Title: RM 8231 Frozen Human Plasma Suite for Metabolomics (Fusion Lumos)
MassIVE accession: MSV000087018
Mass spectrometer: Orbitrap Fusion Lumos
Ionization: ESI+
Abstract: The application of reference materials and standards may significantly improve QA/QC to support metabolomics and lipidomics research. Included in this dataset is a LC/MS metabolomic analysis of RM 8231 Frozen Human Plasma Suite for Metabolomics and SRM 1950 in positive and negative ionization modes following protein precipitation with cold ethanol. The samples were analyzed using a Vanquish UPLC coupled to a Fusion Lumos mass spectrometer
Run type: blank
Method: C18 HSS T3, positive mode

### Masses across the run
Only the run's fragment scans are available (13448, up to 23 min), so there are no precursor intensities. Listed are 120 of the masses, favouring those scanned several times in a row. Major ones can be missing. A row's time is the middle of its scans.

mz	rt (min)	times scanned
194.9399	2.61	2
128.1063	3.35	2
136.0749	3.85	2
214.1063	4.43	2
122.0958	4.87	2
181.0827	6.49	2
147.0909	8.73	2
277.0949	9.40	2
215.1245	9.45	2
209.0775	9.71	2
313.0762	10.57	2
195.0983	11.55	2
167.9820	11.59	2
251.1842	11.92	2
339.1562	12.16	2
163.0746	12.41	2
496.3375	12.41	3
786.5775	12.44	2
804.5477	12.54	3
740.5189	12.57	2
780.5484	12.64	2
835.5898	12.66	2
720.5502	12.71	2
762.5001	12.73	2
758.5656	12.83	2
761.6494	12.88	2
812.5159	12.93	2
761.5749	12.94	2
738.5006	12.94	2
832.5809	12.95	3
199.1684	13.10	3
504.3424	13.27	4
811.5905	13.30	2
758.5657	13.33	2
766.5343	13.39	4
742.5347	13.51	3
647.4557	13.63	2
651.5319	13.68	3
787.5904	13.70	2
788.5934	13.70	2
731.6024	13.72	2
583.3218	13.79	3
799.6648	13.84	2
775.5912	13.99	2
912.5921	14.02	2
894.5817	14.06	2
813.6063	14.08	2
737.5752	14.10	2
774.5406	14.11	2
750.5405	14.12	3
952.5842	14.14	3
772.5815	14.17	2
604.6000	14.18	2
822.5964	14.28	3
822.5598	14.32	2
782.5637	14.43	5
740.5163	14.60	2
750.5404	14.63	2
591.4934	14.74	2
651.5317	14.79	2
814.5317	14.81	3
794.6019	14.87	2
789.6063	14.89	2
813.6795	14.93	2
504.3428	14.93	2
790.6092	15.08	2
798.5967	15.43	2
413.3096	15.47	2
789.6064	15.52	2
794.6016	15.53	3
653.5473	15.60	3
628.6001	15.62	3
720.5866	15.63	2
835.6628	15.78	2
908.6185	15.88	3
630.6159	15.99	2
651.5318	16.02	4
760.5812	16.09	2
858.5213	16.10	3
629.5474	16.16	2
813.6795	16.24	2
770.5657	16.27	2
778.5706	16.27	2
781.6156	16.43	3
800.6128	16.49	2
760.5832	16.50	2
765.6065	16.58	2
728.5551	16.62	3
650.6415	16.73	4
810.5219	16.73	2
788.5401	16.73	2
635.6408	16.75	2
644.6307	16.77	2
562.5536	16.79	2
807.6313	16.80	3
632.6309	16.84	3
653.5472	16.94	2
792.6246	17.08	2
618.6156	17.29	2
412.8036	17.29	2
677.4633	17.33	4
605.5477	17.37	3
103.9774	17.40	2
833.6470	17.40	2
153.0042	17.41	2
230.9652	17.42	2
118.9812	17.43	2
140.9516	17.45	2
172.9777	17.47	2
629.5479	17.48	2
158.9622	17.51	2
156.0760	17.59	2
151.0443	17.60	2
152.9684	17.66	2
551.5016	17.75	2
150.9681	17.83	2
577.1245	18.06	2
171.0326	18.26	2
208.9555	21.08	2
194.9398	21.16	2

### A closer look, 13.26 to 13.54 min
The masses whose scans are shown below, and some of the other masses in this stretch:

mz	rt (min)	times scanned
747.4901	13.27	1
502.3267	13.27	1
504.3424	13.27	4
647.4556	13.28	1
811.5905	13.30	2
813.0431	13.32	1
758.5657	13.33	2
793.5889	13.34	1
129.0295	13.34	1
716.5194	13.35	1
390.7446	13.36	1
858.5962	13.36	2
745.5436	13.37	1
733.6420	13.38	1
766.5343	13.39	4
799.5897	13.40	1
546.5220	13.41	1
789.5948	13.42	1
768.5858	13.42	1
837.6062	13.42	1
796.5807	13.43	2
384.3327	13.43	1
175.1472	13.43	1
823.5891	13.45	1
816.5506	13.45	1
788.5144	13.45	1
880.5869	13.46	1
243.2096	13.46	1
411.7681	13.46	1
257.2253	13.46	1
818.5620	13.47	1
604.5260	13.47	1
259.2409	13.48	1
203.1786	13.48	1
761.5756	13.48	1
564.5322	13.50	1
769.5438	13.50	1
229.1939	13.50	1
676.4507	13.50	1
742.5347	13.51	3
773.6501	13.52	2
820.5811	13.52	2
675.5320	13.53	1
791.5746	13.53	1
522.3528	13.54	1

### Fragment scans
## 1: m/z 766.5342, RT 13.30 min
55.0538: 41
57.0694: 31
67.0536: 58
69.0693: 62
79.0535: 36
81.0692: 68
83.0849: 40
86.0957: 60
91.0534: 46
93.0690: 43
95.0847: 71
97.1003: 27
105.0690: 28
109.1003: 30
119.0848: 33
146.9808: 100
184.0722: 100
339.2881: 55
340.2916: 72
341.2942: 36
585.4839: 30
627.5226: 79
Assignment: Composition C43H77NO8P+; not identified further. Class: Glycerophospholipids.
Peak formulas, by exact mass:
  55.0538 C4H7+
  57.0694 C4H9+
  67.0536 C5H7+
  69.0693 C5H9+
  79.0535 C6H7+
  81.0692 C6H9+
  83.0849 C6H11+
  86.0957 C5H12N+
  91.0534 C7H7+
  93.0690 C7H9+
  95.0847 C7H11+
  97.1003 C7H13+
  105.0690 C8H9+
  109.1003 C8H13+
  119.0848 C9H11+
  184.0722 C5H15NO4P+
  339.2881 C21H39O3+
  585.4839 C38H65O4+

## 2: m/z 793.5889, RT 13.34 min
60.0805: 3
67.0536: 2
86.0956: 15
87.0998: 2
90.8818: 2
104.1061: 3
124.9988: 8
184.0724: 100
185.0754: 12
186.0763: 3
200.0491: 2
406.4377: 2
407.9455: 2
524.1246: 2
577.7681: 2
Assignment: A weak lead: PC O-38:6, C46H82NO7P, [M+H]+. What was isolated is the M+1 isotope of that ion.

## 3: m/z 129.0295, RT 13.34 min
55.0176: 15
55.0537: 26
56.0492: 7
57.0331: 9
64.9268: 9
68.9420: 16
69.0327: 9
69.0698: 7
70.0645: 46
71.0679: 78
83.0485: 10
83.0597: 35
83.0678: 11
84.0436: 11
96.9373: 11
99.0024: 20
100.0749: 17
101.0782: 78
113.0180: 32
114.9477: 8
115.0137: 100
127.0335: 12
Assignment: Probably not a sample metabolite as such: magnesium adduct ion, MgC6H5N2+.

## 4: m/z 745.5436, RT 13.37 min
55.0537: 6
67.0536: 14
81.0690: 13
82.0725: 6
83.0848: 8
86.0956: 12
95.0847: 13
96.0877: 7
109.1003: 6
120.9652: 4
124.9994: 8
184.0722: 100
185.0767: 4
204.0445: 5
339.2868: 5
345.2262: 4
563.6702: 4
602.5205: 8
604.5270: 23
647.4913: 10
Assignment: Ion formula probably C40H78N2O8P+.
Peak formulas, by exact mass:
  55.0537 C4H7+
  67.0536 C5H7+
  81.0690 C6H9+
  83.0848 C6H11+
  86.0956 C5H12N+
  95.0847 C7H11+
  109.1003 C8H13+
  124.9994 C2H6O4P+
  184.0722 C5H15NO4P+
  339.2868 C21H39O3+
  345.2262 C17H34N2O3P+
  602.5205 C35H73NO4P+
  604.5270 C38H70NO4+

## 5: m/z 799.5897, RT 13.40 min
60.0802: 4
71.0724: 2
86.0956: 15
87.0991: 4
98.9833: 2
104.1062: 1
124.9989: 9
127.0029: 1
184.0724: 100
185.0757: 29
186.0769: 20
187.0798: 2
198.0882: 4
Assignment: Probably PC 36:4, C44H80NO8P, as [M+NH4]+. Another ion of the same compound would help confirm this.
Peak formulas, by exact mass:
  86.0956 C5H12N+
  124.9989 C2H6O4P+
  184.0724 C5H15NO4P+
  198.0882 C6H17NO4P+

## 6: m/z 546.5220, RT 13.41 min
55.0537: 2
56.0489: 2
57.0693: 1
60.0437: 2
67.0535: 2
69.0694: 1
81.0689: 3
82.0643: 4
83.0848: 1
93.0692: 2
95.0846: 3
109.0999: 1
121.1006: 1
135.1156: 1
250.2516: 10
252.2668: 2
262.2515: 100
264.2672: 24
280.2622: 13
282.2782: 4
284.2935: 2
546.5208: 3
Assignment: Likely formula C36H69NO3 ([M+H-H2O]+, ion C36H68NO2+).
Peak formulas, by exact mass:
  250.2516 C17H32N+
  262.2515 C18H32N+
  264.2672 C18H34N+
  280.2622 C18H34NO+
  546.5208 C36H68NO2+ (precursor)

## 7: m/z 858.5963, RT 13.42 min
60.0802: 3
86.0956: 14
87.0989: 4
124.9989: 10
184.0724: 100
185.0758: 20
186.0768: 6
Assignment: Fragments are those of a phosphatidylcholine. Mass fits PC 42:8, C50H84NO8P, as [M+H]+. Only the total of carbons and double bonds is known.
Peak formulas, by exact mass:
  86.0956 C5H12N+
  124.9989 C2H6O4P+
  184.0724 C5H15NO4P+

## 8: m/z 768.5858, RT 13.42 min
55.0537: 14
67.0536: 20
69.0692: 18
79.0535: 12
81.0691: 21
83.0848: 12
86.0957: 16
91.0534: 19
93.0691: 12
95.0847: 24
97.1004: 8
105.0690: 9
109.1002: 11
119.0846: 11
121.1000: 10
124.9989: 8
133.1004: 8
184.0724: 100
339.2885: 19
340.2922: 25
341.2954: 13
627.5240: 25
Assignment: Ion formula probably C44H83NO7P+. Class: Glycerophospholipids.
Peak formulas, by exact mass:
  55.0537 C4H7+
  67.0536 C5H7+
  69.0692 C5H9+
  79.0535 C6H7+
  81.0691 C6H9+
  83.0848 C6H11+
  86.0957 C5H12N+
  91.0534 C7H7+
  93.0691 C7H9+
  95.0847 C7H11+
  97.1004 C7H13+
  105.0690 C8H9+
  109.1002 C8H13+
  119.0846 C9H11+
  121.1000 C9H13+
  124.9989 C2H6O4P+
  133.1004 C10H13+
  184.0724 C5H15NO4P+
  339.2885 C24H37N+•

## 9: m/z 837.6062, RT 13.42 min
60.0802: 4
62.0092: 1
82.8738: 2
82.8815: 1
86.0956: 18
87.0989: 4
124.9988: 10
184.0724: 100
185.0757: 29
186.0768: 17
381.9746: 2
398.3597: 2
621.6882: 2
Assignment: Ion formula probably C47H86N2O8P+. Another ion of the same compound would help confirm this.
Peak formulas, by exact mass:
  60.0802 C3H10N+
  86.0956 C5H12N+
  124.9988 C2H6O4P+
  184.0724 C5H15NO4P+

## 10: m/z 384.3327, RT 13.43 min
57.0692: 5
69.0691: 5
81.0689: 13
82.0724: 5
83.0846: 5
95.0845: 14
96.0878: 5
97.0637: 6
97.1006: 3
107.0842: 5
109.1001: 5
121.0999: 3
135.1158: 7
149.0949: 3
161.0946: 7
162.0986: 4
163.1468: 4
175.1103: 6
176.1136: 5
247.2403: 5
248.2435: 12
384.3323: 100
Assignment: Tentatively 3,5-cholestadien-7-one, CC(C)CCCC(C)C1CCC2C3C(=O)C=C4C=CCCC4(C)C3CCC12C or a related isomer (C27H42O, [M+H]+). Class: Steroids and steroid derivatives. What was isolated is the M+1 isotope of that ion.

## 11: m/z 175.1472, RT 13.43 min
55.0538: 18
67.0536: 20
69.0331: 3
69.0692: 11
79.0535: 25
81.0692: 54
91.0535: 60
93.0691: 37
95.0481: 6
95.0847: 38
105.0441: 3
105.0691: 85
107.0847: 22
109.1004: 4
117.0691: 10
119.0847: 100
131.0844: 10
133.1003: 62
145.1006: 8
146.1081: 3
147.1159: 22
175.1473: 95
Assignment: Composition C13H19+; not identified further.
Peak formulas, by exact mass:
  55.0538 C4H7+
  67.0536 C5H7+
  69.0692 C5H9+
  79.0535 C6H7+ (loss of C7H12)
  81.0692 C6H9+ (loss of C7H10)
  91.0535 C7H7+ (loss of C6H12)
  93.0691 C7H9+ (loss of C6H10)
  95.0847 C7H11+ (loss of C6H8)
  105.0691 C8H9+ (loss of C5H10)
  107.0847 C8H11+ (loss of C5H8)
  117.0691 C9H9+ (loss of C4H10)
  119.0847 C9H11+ (loss of C4H8)
  131.0844 C10H11+ (loss of C3H8)
  133.1003 C10H13+ (loss of C3H6)
  145.1006 C11H13+ (loss of C2H6)
  147.1159 C11H15+ (loss of C2H4)
  175.1473 C13H19+ (precursor)

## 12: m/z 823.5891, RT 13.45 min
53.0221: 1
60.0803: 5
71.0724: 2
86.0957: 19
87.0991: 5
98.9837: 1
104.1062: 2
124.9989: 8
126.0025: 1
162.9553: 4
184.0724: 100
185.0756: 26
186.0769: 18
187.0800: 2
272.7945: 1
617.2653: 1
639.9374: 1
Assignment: Probably PC 38:6, C46H80NO8P, as [M+NH4]+.
Peak formulas, by exact mass:
  60.0803 C3H10N+
  86.0957 C5H12N+
  124.9989 C2H6O4P+
  184.0724 C5H15NO4P+

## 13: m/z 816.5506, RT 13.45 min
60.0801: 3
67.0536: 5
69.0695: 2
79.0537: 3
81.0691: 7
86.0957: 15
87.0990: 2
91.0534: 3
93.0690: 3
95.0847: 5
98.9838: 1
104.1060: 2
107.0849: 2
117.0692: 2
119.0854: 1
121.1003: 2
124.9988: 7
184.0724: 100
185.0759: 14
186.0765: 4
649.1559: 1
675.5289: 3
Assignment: Ion formula probably C45H80NNaO8P+. Another ion of the same compound would help confirm this.
Peak formulas, by exact mass:
  67.0536 C5H7+
  81.0691 C6H9+
  86.0957 C5H12N+
  95.0847 C7H11+

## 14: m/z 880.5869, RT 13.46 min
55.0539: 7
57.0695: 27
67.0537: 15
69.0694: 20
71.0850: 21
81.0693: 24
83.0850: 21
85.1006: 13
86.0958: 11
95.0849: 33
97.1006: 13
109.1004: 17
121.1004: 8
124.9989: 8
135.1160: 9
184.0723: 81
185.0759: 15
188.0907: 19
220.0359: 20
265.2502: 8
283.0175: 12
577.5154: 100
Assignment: Likely formula C45H86NO13P ([M+H]+, ion C45H87NO13P+). Class: Glycerophospholipids.
Peak formulas, by exact mass:
  55.0539 C4H7+
  57.0695 C4H9+
  67.0537 C5H7+
  69.0694 C5H9+
  71.0850 C5H11+
  81.0693 C6H9+
  83.0850 C6H11+
  85.1006 C6H13+
  86.0958 C5H12N+
  95.0849 C7H11+
  97.1006 C7H13+
  109.1004 C8H13+
  121.1004 C9H13+
  124.9989 C2H6O4P+
  135.1160 C10H15+
  184.0723 C5H15NO4P+
  188.0907 C8H14NO4+
  220.0359 C7H11NO5P+
  265.2502 C18H33O+
  577.5154 C37H69O4+

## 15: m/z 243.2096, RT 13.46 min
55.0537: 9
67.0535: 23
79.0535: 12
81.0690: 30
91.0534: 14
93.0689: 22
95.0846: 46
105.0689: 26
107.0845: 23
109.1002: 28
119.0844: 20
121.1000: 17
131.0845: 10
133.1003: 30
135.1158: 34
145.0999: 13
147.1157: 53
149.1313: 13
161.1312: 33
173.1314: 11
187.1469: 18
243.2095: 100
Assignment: Composition C18H27+; not identified further.
Peak formulas, by exact mass:
  55.0537 C4H7+
  67.0535 C5H7+
  79.0535 C6H7+
  81.0690 C6H9+
  91.0534 C7H7+
  93.0689 C7H9+
  95.0846 C7H11+
  105.0689 C8H9+
  107.0845 C8H11+
  109.1002 C8H13+
  119.0844 C9H11+
  121.1000 C9H13+
  131.0845 C10H11+
  133.1003 C10H13+
  135.1158 C10H15+
  145.0999 C11H13+ (loss of C7H14)
  147.1157 C11H15+ (loss of C7H12)
  149.1313 C11H17+ (loss of C7H10)
  161.1312 C12H17+ (loss of C6H10)
  173.1314 C13H17+ (loss of C5H10)
  187.1469 C14H19+ (loss of C4H8)
  243.2095 C18H27+ (precursor)

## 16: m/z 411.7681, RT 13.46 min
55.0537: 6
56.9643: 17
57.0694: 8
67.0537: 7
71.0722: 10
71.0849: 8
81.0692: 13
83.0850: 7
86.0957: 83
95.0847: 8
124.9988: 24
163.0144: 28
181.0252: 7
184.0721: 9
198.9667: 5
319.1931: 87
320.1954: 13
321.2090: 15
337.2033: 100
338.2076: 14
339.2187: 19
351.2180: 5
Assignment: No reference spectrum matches. No confident formula. Fragments with one fitting formula: 95.0847 C7H11+, 86.0957 C5H12N+, 83.0850 C6H11+, 81.0692 C6H9+, 71.0849 C5H11+, 67.0537 C5H7+, 57.0694 C4H9+, 55.0537 C4H7+.

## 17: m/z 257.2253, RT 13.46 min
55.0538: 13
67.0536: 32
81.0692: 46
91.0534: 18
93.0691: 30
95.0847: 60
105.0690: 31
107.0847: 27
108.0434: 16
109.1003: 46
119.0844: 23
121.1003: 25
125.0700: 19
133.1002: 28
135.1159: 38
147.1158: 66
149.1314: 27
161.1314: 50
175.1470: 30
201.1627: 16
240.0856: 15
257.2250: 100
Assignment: Composition C19H29+; not identified further. Class: Steroids and steroid derivatives.
Peak formulas, by exact mass:
  55.0538 C4H7+
  67.0536 C5H7+
  81.0692 C6H9+
  91.0534 C7H7+
  93.0691 C7H9+
  95.0847 C7H11+
  105.0690 C8H9+
  107.0847 C8H11+
  109.1003 C8H13+
  119.0844 C9H11+
  121.1003 C9H13+
  133.1002 C10H13+
  135.1159 C10H15+
  147.1158 C11H15+
  149.1314 C11H17+
  161.1314 C12H17+ (loss of C7H12)
  175.1470 C13H19+ (loss of C6H10)
  201.1627 C15H21+ (loss of C4H8)
  257.2250 C19H29+ (precursor)
Structure candidates, most likely first:
  Androstane-3,17-diol, CC12CCC3C(CCC4CC(O)CCC43C)C1CCC2O as [M+H-2H2O]+: 0.08
  CC12CCCC1C1CC=C3CC(O)CCC3(C)C1CC2 as [M+H-H2O]+: 0.08
  CC12CCCC=C1CCC1C2CCC2(C)C(O)CCC12 as [M+H-H2O]+: 0.08
  none of these: 0.76

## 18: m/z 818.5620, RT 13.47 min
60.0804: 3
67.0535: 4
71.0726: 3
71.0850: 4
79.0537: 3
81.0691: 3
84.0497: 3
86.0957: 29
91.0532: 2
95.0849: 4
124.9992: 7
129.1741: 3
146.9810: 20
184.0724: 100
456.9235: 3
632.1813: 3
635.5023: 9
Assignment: Composition C45H82NNaO8P+; not identified further. Class: Glycerophospholipids.
Peak formulas, by exact mass:
  86.0957 C5H12N+
  95.0849 C7H11+
  146.9810 C2H5NaO4P+

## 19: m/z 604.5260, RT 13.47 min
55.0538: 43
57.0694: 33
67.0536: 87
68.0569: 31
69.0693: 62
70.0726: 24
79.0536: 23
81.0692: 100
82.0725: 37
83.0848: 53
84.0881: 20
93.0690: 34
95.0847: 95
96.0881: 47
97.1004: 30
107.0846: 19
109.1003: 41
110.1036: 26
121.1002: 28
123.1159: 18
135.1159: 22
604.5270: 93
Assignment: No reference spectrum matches. Tentative formulas, best first: C38H70NO4+ 0.18. Fragments with one fitting formula: 135.1159 C10H15+, 123.1159 C9H15+, 121.1002 C9H13+, 109.1003 C8H13+, 107.0846 C8H11+, 97.1004 C7H13+, 95.0847 C7H11+, 93.0690 C7H9+, 83.0848 C6H11+, 81.0692 C6H9+, 79.0536 C6H7+, 69.0693 C5H9+, 67.0536 C5H7+, 57.0694 C4H9+, 55.0538 C4H7+.

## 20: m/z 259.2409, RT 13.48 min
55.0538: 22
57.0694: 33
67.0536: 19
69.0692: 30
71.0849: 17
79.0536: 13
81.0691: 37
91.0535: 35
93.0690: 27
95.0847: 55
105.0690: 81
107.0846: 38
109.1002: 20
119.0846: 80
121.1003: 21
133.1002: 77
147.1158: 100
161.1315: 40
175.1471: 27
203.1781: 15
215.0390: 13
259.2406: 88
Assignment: Composition C19H31+; not identified further.
Peak formulas, by exact mass:
  55.0538 C4H7+
  57.0694 C4H9+
  67.0536 C5H7+
  69.0692 C5H9+
  71.0849 C5H11+
  79.0536 C6H7+
  81.0691 C6H9+
  91.0535 C7H7+
  93.0690 C7H9+
  95.0847 C7H11+
  105.0690 C8H9+
  107.0846 C8H11+
  109.1002 C8H13+
  119.0846 C9H11+
  121.1003 C9H13+
  133.1002 C10H13+
  147.1158 C11H15+
  161.1315 C12H17+ (loss of C7H14)
  175.1471 C13H19+ (loss of C6H12)
  203.1781 C15H23+ (loss of C4H8)
  259.2406 C19H31+ (precursor)

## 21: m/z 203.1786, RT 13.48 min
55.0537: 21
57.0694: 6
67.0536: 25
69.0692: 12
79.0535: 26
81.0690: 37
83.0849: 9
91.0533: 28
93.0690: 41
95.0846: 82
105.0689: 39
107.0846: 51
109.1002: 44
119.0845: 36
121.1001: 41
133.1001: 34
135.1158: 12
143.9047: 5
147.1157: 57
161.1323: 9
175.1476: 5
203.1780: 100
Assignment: Composition C15H23+; not identified further.
Peak formulas, by exact mass:
  55.0537 C4H7+
  57.0694 C4H9+
  67.0536 C5H7+
  69.0692 C5H9+
  79.0535 C6H7+
  81.0690 C6H9+
  83.0849 C6H11+
  91.0533 C7H7+
  93.0690 C7H9+
  95.0846 C7H11+
  105.0689 C8H9+ (loss of C7H14)
  107.0846 C8H11+ (loss of C7H12)
  109.1002 C8H13+ (loss of C7H10)
  119.0845 C9H11+ (loss of C6H12)
  121.1001 C9H13+ (loss of C6H10)
  133.1001 C10H13+ (loss of C5H10)
  135.1158 C10H15+ (loss of C5H8)
  147.1157 C11H15+ (loss of C4H8)
  175.1476 C13H19+ (loss of C2H4)
  203.1780 C15H23+ (precursor)

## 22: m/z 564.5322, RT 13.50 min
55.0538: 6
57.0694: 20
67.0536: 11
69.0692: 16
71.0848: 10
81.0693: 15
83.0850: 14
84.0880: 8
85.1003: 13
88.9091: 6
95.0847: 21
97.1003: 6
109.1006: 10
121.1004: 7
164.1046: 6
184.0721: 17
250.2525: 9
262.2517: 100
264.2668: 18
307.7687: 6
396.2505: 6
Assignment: Probably Cer 36:2;O2, C36H69NO3, as [M+H]+.
Peak formulas, by exact mass:
  55.0538 C4H7+
  57.0694 C4H9+
  67.0536 C5H7+
  69.0692 C5H9+
  71.0848 C5H11+
  81.0693 C6H9+
  83.0850 C6H11+
  85.1003 C6H13+
  95.0847 C7H11+
  97.1003 C7H13+
  109.1006 C8H13+
  121.1004 C9H13+
  262.2517 C18H32N+
  264.2668 C18H34N+

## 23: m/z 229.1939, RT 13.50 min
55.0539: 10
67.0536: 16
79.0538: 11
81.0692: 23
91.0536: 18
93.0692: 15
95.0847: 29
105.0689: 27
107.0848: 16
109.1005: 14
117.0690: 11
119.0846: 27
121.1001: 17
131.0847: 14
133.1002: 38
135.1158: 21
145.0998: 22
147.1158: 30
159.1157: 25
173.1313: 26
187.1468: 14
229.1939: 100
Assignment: Ion formula probably C17H25+.
Peak formulas, by exact mass:
  55.0539 C4H7+
  67.0536 C5H7+
  79.0538 C6H7+
  81.0692 C6H9+
  91.0536 C7H7+
  93.0692 C7H9+
  95.0847 C7H11+
  105.0689 C8H9+
  107.0848 C8H11+
  109.1005 C8H13+
  117.0690 C9H9+
  119.0846 C9H11+
  121.1001 C9H13+
  131.0847 C10H11+ (loss of C7H14)
  133.1002 C10H13+ (loss of C7H12)
  135.1158 C10H15+ (loss of C7H10)
  145.0998 C11H13+ (loss of C6H12)
  147.1158 C11H15+ (loss of C6H10)
  159.1157 C12H15+ (loss of C5H10)
  173.1313 C13H17+ (loss of C4H8)
  187.1468 C14H19+ (loss of C3H6)
  229.1939 C17H25+ (precursor)

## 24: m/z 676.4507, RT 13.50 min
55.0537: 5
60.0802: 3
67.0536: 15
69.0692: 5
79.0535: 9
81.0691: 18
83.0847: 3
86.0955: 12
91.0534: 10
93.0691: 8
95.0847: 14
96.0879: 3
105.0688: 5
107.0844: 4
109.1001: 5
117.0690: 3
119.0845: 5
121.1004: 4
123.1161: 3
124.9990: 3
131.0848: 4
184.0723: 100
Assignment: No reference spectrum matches. Tentative formulas, best first: C35H67NO9P+ 0.37; C37H62N3O8+ 0.12. Fragments with one fitting formula: 119.0845 C9H11+, 95.0847 C7H11+, 93.0691 C7H9+, 91.0534 C7H7+, 86.0955 C5H12N+, 81.0691 C6H9+, 79.0535 C6H7+, 67.0536 C5H7+.

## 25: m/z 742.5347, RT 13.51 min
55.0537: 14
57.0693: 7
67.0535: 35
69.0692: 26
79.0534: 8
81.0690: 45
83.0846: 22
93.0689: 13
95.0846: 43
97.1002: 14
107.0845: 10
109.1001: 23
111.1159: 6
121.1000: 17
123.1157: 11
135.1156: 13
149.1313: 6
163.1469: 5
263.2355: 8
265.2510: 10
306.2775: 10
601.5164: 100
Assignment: Level 3: PE 36:3 | C41H76NO8P | [M+H]+. Only the total of carbons and double bonds is known.
Peak formulas, by exact mass:
  55.0537 C4H7+
  57.0693 C4H9+
  67.0535 C5H7+
  69.0692 C5H9+
  79.0534 C6H7+
  81.0690 C6H9+
  83.0846 C6H11+
  93.0689 C7H9+
  95.0846 C7H11+
  97.1002 C7H13+
  107.0845 C8H11+
  109.1001 C8H13+
  111.1159 C8H15+
  121.1000 C9H13+
  123.1157 C9H15+
  135.1156 C10H15+
  149.1313 C11H17+
  163.1469 C12H19+
  263.2355 C18H31O+
  265.2510 C18H33O+
  306.2775 C20H36NO+
  601.5164 C39H69O4+

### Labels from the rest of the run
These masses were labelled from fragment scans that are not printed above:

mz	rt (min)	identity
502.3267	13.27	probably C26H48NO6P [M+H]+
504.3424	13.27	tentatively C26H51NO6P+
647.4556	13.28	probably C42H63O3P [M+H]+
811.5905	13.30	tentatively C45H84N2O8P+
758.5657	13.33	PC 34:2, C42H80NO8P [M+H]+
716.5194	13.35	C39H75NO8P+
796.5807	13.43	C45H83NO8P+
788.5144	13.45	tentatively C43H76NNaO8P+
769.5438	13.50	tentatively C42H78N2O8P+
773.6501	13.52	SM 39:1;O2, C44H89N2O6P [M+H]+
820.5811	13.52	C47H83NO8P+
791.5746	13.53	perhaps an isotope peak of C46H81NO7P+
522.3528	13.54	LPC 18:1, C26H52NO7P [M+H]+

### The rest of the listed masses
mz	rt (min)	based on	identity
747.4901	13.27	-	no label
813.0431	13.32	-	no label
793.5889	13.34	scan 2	perhaps an isotope peak of C46H83NO7P+
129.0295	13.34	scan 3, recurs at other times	probably a magnesium adduct ion (perhaps background, or a peak's tail)
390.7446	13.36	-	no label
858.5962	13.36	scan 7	PC 42:8, C50H84NO8P [M+H]+
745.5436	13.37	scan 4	tentatively C40H78N2O8P+
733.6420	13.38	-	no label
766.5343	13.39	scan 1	C43H77NO8P+
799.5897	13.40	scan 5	likely PC 36:4, C44H80NO8P [M+NH4]+
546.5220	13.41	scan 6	probably C36H69NO3 [M+H-H2O]+
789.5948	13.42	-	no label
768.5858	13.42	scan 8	tentatively C44H83NO7P+
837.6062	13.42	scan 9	tentatively C47H86N2O8P+
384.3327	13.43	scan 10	perhaps an isotope peak of C27H43O+
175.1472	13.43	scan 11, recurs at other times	C13H19+ (perhaps background, or a peak's tail)
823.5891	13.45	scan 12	likely PC 38:6, C46H80NO8P [M+NH4]+
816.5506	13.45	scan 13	tentatively C45H80NNaO8P+
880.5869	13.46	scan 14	probably C45H86NO13P [M+H]+
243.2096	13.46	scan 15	C18H27+
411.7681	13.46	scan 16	no label
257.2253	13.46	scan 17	C19H29+
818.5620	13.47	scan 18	C45H82NNaO8P+
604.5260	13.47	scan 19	no label
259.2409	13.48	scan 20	C19H31+
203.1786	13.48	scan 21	C15H23+
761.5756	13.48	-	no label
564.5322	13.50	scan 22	likely Cer 36:2;O2, C36H69NO3 [M+H]+
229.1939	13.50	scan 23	tentatively C17H25+
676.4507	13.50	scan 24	no label
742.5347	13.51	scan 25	PE 36:3, C41H76NO8P [M+H]+
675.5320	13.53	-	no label